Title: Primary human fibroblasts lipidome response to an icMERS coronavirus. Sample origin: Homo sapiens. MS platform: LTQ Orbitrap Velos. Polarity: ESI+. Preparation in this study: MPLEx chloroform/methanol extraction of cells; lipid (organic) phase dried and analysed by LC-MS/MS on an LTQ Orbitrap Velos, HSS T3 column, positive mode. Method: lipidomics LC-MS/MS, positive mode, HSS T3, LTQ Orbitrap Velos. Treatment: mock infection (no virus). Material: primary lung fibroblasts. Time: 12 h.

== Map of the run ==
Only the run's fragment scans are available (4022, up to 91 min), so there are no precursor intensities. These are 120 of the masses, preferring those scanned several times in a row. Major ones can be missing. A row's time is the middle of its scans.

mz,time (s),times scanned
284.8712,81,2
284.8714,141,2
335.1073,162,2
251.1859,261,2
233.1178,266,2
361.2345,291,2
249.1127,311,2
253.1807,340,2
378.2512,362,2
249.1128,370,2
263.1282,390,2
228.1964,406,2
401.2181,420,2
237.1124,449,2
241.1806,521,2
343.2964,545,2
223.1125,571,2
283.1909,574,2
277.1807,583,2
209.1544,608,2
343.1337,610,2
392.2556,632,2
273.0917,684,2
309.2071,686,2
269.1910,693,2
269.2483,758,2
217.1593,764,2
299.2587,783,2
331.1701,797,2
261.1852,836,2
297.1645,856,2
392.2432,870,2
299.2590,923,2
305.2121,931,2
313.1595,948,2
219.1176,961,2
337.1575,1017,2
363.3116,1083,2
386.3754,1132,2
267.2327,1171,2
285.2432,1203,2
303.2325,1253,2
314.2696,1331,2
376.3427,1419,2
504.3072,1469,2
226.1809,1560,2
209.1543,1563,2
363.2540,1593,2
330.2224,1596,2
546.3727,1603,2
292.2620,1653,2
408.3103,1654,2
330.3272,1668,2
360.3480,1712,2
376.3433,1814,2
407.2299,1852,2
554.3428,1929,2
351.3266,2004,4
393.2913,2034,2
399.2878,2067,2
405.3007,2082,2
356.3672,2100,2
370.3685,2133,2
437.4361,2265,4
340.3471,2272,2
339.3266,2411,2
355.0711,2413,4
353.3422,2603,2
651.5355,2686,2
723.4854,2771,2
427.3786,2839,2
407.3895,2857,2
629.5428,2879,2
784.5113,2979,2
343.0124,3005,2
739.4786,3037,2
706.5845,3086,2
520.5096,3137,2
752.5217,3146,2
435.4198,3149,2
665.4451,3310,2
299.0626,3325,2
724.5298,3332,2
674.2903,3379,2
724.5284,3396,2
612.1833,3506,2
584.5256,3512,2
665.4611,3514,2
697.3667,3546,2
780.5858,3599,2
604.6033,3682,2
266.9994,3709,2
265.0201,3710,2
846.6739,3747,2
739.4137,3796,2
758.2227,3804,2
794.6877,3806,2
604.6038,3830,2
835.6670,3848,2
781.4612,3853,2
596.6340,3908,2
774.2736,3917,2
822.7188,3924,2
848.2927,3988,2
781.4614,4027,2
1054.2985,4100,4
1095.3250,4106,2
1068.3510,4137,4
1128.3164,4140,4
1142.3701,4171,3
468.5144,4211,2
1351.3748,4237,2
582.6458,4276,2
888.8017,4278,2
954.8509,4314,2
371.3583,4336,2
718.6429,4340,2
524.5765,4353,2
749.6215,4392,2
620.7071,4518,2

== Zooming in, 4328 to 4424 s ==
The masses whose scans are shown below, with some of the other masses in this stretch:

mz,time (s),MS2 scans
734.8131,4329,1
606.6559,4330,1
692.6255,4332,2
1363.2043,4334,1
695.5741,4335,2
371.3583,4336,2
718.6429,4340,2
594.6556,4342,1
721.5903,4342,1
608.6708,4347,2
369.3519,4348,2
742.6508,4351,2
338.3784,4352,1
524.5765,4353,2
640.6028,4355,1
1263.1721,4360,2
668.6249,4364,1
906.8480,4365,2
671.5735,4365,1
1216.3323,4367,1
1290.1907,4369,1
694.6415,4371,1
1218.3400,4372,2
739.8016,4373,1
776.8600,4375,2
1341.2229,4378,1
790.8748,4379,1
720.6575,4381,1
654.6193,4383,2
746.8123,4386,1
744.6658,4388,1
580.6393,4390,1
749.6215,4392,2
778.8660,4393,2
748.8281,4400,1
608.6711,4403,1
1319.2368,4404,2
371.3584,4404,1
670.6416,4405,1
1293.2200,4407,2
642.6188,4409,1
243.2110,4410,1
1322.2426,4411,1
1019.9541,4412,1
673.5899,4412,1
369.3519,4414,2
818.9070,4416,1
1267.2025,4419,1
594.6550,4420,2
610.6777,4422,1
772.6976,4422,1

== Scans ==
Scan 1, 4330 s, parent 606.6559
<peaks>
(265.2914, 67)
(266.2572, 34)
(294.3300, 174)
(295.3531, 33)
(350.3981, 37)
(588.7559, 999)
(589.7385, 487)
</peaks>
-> Reads as inorganic or metal-containing ion. A better scan would help confirm this.

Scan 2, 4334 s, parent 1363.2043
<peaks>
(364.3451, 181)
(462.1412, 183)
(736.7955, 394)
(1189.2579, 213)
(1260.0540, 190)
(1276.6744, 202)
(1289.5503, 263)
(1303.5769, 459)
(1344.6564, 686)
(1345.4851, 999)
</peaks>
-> The ion is C94H156NO4+. This ion alone may not settle the call.

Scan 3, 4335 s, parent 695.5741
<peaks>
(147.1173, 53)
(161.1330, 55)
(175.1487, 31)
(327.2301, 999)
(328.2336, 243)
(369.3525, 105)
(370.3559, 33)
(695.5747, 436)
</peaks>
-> Probably CE 20:4, C47H76O2, as [M+Na]+.
Annotated peaks: 147.1173 = C11H15+; 161.1330 = C12H17+; 327.2301 = C20H32NaO2+; 369.3525 = C27H45+; 695.5747 = C47H76NaO2+ precursor

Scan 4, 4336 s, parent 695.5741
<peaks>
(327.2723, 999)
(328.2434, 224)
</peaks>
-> The ion is C47H76NaO2+. A better scan would help confirm this. Some main peaks are unassigned, so the spectrum may be mixed.

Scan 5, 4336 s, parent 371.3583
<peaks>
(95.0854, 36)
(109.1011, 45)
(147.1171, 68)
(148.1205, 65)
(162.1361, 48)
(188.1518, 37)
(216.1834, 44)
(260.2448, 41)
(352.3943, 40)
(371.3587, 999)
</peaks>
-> Low-mass fragments fit 147.1171 C11H15+, 109.1011 C8H13+, 95.0854 C7H11+.

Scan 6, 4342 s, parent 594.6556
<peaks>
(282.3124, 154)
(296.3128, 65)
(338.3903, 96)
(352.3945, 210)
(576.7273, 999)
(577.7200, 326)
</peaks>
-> Reads as inorganic or metal-containing ion.

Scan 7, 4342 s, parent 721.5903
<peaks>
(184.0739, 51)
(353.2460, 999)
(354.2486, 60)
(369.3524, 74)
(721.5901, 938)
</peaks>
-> A weak lead: CE 22:5, C49H78O2, [M+Na]+.
Annotated peaks: 353.2460 = C22H34NaO2+; 369.3524 = C27H45+; 721.5901 = C49H78NaO2+ precursor

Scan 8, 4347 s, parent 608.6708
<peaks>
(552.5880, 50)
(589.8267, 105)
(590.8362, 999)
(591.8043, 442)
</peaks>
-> Best ion formula, uncertain: C41H86NO+. A better scan would help confirm this.

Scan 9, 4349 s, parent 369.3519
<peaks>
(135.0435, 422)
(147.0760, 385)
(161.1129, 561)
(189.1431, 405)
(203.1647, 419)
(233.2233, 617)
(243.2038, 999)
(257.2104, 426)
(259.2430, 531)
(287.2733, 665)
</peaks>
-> The ion is C27H45+. A better scan would help confirm this. Some main peaks are unassigned, so the spectrum may be mixed.

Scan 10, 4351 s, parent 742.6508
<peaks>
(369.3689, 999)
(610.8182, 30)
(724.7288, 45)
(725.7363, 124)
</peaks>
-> Best ion formula, uncertain: C51H84NO2+. A better scan would help confirm this. Some main peaks are unassigned, so the spectrum may be mixed.

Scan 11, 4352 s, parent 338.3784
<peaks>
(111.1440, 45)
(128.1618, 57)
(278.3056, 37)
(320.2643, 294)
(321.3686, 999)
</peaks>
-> Best ion formula, uncertain: C23H48N+. A better scan would help confirm this. Some main peaks are unassigned, so the spectrum may be mixed.

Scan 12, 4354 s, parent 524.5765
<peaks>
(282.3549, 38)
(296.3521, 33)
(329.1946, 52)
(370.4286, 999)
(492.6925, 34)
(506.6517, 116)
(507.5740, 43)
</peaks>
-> The ion is C35H74NO+. A better scan would help confirm this. Some main peaks are unassigned, so the spectrum may be mixed.

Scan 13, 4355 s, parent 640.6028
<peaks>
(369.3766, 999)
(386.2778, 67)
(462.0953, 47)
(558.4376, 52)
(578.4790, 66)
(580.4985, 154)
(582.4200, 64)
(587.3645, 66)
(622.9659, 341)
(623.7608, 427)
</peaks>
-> Best ion formula, uncertain: C43H78NO2+. A better scan would help confirm this. Some main peaks are unassigned, so the spectrum may be mixed.

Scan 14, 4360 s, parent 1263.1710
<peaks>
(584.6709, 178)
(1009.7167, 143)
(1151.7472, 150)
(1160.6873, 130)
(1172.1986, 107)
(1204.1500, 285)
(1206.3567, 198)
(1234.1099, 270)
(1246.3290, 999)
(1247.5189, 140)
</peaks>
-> Best ion formula, uncertain: C86H152NO4+. This ion alone may not settle the call. Some main peaks are unassigned, so the spectrum may be mixed.

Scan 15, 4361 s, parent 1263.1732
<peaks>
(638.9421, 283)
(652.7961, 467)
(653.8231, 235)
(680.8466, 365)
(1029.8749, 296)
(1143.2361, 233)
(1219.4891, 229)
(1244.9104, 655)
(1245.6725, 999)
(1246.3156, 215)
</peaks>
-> Best ion formula, uncertain: C86H152NO4+. This ion alone may not settle the call. Some main peaks are unassigned, so the spectrum may be mixed.

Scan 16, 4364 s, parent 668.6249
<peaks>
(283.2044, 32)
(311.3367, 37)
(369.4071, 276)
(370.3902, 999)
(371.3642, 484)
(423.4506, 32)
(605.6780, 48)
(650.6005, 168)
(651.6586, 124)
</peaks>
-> Best ion formula, uncertain: C45H80NO2+. The selected precursor is its M+2 isotope peak.

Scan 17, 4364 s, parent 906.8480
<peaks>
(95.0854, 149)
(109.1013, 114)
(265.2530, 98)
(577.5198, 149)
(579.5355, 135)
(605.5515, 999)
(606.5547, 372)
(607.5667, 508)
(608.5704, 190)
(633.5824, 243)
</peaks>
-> [M+NH4]+ of TG 54:1, C57H108O6 (rule-based lipid annotation).
Annotated peaks: 95.0854 = C7H11+; 109.1013 = C8H13+; 265.2530 = C18H33O+; 577.5198 = C37H69O4+; 579.5355 = C37H71O4+; 605.5515 = C39H73O4+; 607.5667 = C39H75O4+; 633.5824 = C41H77O4+

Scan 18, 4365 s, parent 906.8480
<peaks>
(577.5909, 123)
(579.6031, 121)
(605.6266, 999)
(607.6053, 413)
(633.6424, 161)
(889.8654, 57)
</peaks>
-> Ion C57H112NO6+, likely [M+NH4]+ of C57H108O6; structure open.
Annotated peaks: 577.5909 = C39H77O2+; 605.6266 = C41H81O2+; 607.6053 = C40H79O3+

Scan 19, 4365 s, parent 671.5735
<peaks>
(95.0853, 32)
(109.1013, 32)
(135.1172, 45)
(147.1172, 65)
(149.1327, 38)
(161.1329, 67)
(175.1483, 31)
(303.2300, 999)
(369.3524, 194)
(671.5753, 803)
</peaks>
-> A weak lead: CE 18:2, C45H76O2, [M+Na]+.
Annotated peaks: 135.1172 = C10H15+; 147.1172 = C11H15+; 161.1329 = C12H17+; 303.2300 = C18H32NaO2+; 369.3524 = C27H45+; 671.5753 = C45H76NaO2+ precursor

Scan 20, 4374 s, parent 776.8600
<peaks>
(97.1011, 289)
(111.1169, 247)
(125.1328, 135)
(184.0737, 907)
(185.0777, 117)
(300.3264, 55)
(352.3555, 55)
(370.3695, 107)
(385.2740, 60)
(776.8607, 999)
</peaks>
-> Low-mass fragments fit 125.1328 C9H17+, 111.1169 C8H15+, 97.1011 C7H13+.

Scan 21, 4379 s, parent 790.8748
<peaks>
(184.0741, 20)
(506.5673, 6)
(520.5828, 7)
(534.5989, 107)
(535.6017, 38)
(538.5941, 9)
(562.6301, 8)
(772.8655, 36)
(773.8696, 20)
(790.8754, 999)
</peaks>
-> Tentatively N,N-dioctadecyloctadecan-1-amine oxide, CCCCCCCCCCCCCCCCCC[N+]([O-])(CCCCCCCCCCCCCCCCCC)CCCCCCCCCCCCCCCCCC or a related isomer (C54H111NO, [M+H]+).
Annotated peaks: 506.5673 = C35H72N+; 520.5828 = C36H74N+; 534.5989 = C37H76N+; 538.5941 = C36H76NO+; 562.6301 = C39H80N+; 772.8655 = C54H110N+ loss of H2O; 790.8754 = C54H112NO+ precursor

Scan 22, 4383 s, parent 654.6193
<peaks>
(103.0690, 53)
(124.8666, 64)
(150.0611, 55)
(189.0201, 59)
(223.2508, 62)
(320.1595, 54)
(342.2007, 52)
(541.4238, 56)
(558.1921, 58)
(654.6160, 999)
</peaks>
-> Best ion formula, uncertain: C44H80NO2+. A better scan would help confirm this.

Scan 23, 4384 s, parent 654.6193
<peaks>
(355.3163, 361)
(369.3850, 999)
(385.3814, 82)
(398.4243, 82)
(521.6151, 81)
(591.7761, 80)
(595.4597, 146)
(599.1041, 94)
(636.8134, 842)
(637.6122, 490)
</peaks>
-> Best ion formula, uncertain: C44H80NO2+. A better scan would help confirm this.

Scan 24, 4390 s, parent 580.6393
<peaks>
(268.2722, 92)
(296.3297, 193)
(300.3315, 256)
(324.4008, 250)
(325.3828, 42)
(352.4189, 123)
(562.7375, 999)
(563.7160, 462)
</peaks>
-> The ion is C39H82NO+. A better scan would help confirm this.

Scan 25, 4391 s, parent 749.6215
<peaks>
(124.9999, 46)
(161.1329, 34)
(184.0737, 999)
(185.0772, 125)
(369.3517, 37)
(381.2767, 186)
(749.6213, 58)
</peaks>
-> Ranked ion formulas (unconfirmed): C41H86N2O7P+, score 0.17.

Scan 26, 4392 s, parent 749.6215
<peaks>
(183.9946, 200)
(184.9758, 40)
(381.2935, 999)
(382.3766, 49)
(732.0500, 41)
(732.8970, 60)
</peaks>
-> Best ion formula, uncertain: C51H82NaO2+. This ion alone may not settle the call. Some main peaks are unassigned, so the spectrum may be mixed.

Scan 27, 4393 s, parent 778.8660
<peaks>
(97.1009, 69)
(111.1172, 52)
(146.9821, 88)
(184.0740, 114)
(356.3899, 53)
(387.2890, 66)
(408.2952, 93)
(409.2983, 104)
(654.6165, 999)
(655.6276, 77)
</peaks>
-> Low-mass fragments fit 111.1172 C8H15+, 97.1009 C7H13+.

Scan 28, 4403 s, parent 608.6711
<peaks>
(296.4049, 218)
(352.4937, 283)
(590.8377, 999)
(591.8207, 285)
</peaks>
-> Best ion formula, uncertain: C41H86NO+. A better scan would help confirm this.

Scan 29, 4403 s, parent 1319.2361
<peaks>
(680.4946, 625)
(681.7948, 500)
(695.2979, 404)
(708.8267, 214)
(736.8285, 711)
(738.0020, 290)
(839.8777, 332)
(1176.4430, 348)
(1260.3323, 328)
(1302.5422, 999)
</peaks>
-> Best ion formula, uncertain: C90H160NO4+. This ion alone may not settle the call. Some main peaks are unassigned, so the spectrum may be mixed.

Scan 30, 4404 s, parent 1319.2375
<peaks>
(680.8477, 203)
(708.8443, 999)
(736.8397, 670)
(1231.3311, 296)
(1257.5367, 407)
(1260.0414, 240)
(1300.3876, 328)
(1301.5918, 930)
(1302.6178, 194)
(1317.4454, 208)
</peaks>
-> The ion is C90H160NO4+. This ion alone may not settle the call. Some main peaks are unassigned, so the spectrum may be mixed.

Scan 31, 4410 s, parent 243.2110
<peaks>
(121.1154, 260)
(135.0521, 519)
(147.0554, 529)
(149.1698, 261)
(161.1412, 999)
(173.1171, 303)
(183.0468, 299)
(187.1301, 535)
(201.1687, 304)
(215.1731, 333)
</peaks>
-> The ion is C18H27+. A better scan would help confirm this. Some main peaks are unassigned, so the spectrum may be mixed.

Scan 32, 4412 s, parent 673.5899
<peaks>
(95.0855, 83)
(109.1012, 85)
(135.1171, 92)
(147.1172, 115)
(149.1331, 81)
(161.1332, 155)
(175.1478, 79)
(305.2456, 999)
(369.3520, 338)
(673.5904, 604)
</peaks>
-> Ion C45H78NaO2+, likely [M+Na]+ of C45H78O2; structure open. Likely class: Steroids and steroid derivatives.
Annotated peaks: 95.0855 = C7H11+; 109.1012 = C8H13+; 135.1171 = C10H15+; 147.1172 = C11H15+; 149.1331 = C11H17+; 161.1332 = C12H17+; 175.1478 = C13H19+; 305.2456 = C18H34NaO2+; 369.3520 = C27H45+; 673.5904 = C45H78NaO2+ precursor

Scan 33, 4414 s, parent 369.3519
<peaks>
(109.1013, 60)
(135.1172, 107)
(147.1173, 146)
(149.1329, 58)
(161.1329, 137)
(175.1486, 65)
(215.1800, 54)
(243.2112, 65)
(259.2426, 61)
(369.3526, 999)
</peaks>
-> The ion is C27H45+.
Annotated peaks: 109.1013 = C8H13+; 135.1172 = C10H15+; 147.1173 = C11H15+; 149.1329 = C11H17+; 161.1329 = C12H17+; 175.1486 = C13H19+; 215.1800 = C16H23+; 243.2112 = C18H27+; 259.2426 = C19H31+; 369.3526 = C27H45+ precursor

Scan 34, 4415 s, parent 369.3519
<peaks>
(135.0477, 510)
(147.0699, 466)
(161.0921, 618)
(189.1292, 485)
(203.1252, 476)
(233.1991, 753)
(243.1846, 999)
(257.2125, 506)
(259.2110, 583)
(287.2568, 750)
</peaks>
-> The ion is C27H45+. A better scan would help confirm this. Some main peaks are unassigned, so the spectrum may be mixed.

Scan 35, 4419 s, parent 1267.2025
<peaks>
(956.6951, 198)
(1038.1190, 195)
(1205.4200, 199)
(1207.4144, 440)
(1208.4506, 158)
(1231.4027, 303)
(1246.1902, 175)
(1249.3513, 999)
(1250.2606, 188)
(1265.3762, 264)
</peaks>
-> Best ion formula, uncertain: C86H156NO4+. This ion alone may not settle the call. Some main peaks are unassigned, so the spectrum may be mixed.

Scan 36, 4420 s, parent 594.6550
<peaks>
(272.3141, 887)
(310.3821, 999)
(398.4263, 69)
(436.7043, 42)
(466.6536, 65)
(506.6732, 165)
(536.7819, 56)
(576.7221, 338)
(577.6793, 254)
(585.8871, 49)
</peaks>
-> The ion is C40H84NO+. A better scan would help confirm this.

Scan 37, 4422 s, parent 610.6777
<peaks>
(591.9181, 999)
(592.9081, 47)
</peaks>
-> Reads as inorganic or metal-containing ion. A better scan would help confirm this.

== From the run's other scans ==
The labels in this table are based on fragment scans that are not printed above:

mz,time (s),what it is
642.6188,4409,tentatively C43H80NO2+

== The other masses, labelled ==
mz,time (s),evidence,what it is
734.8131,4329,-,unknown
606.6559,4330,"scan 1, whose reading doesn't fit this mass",unknown
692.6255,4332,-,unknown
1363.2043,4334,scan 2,probably C94H156NO4+
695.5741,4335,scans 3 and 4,"likely CE 20:4, C47H76O2 [M+Na]+"
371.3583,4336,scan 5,unknown
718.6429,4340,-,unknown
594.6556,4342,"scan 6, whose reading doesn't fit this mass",unknown
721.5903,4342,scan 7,"tentatively CE 22:5, C49H78O2 [M+Na]+"
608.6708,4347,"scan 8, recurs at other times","tentatively C41H86NO+ (perhaps background, or a peak's tail)"
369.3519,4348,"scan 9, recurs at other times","probably C27H45+ (the spectrum may be mixed) (perhaps background, or a peak's tail)"
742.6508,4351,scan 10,tentatively C51H84NO2+ (the spectrum may be mixed)
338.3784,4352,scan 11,tentatively C23H48N+ (the spectrum may be mixed)
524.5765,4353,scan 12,probably C35H74NO+ (the spectrum may be mixed)
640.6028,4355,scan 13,tentatively C43H78NO2+ (the spectrum may be mixed)
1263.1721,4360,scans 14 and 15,tentatively C86H152NO4+ (the spectrum may be mixed)
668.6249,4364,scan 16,perhaps an isotope peak of C45H80NO2+
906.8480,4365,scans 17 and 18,"TG 54:1, C57H108O6 [M+NH4]+"
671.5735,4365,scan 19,"tentatively CE 18:2, C45H76O2 [M+Na]+"
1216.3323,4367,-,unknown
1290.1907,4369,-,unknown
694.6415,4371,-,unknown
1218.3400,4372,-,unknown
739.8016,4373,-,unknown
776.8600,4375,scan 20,unknown
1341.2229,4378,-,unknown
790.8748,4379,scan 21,"tentatively N,N-dioctadecyloctadecan-1-amine oxide or an isomer, C54H111NO [M+H]+, usually a lab contaminant"
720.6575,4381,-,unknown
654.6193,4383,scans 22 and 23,tentatively C44H80NO2+
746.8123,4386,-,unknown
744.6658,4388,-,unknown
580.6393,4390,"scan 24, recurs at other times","probably C39H82NO+ (perhaps background, or a peak's tail)"
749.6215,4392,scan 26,tentatively C51H82NaO2+ (the spectrum may be mixed)
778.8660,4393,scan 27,unknown
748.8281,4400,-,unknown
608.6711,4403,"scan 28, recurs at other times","tentatively C41H86NO+ (perhaps background, or a peak's tail)"
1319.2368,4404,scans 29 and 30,tentatively C90H160NO4+ (the spectrum may be mixed)
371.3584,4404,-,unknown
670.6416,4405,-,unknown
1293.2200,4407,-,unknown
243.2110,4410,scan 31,probably C18H27+ (the spectrum may be mixed)
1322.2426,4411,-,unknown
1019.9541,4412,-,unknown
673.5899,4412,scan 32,probably C45H78O2 [M+Na]+
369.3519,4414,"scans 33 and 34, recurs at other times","C27H45+ (perhaps background, or a peak's tail)"
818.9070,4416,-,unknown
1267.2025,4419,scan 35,tentatively C86H156NO4+ (the spectrum may be mixed)
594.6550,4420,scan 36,probably C40H84NO+
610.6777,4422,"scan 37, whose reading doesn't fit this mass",unknown
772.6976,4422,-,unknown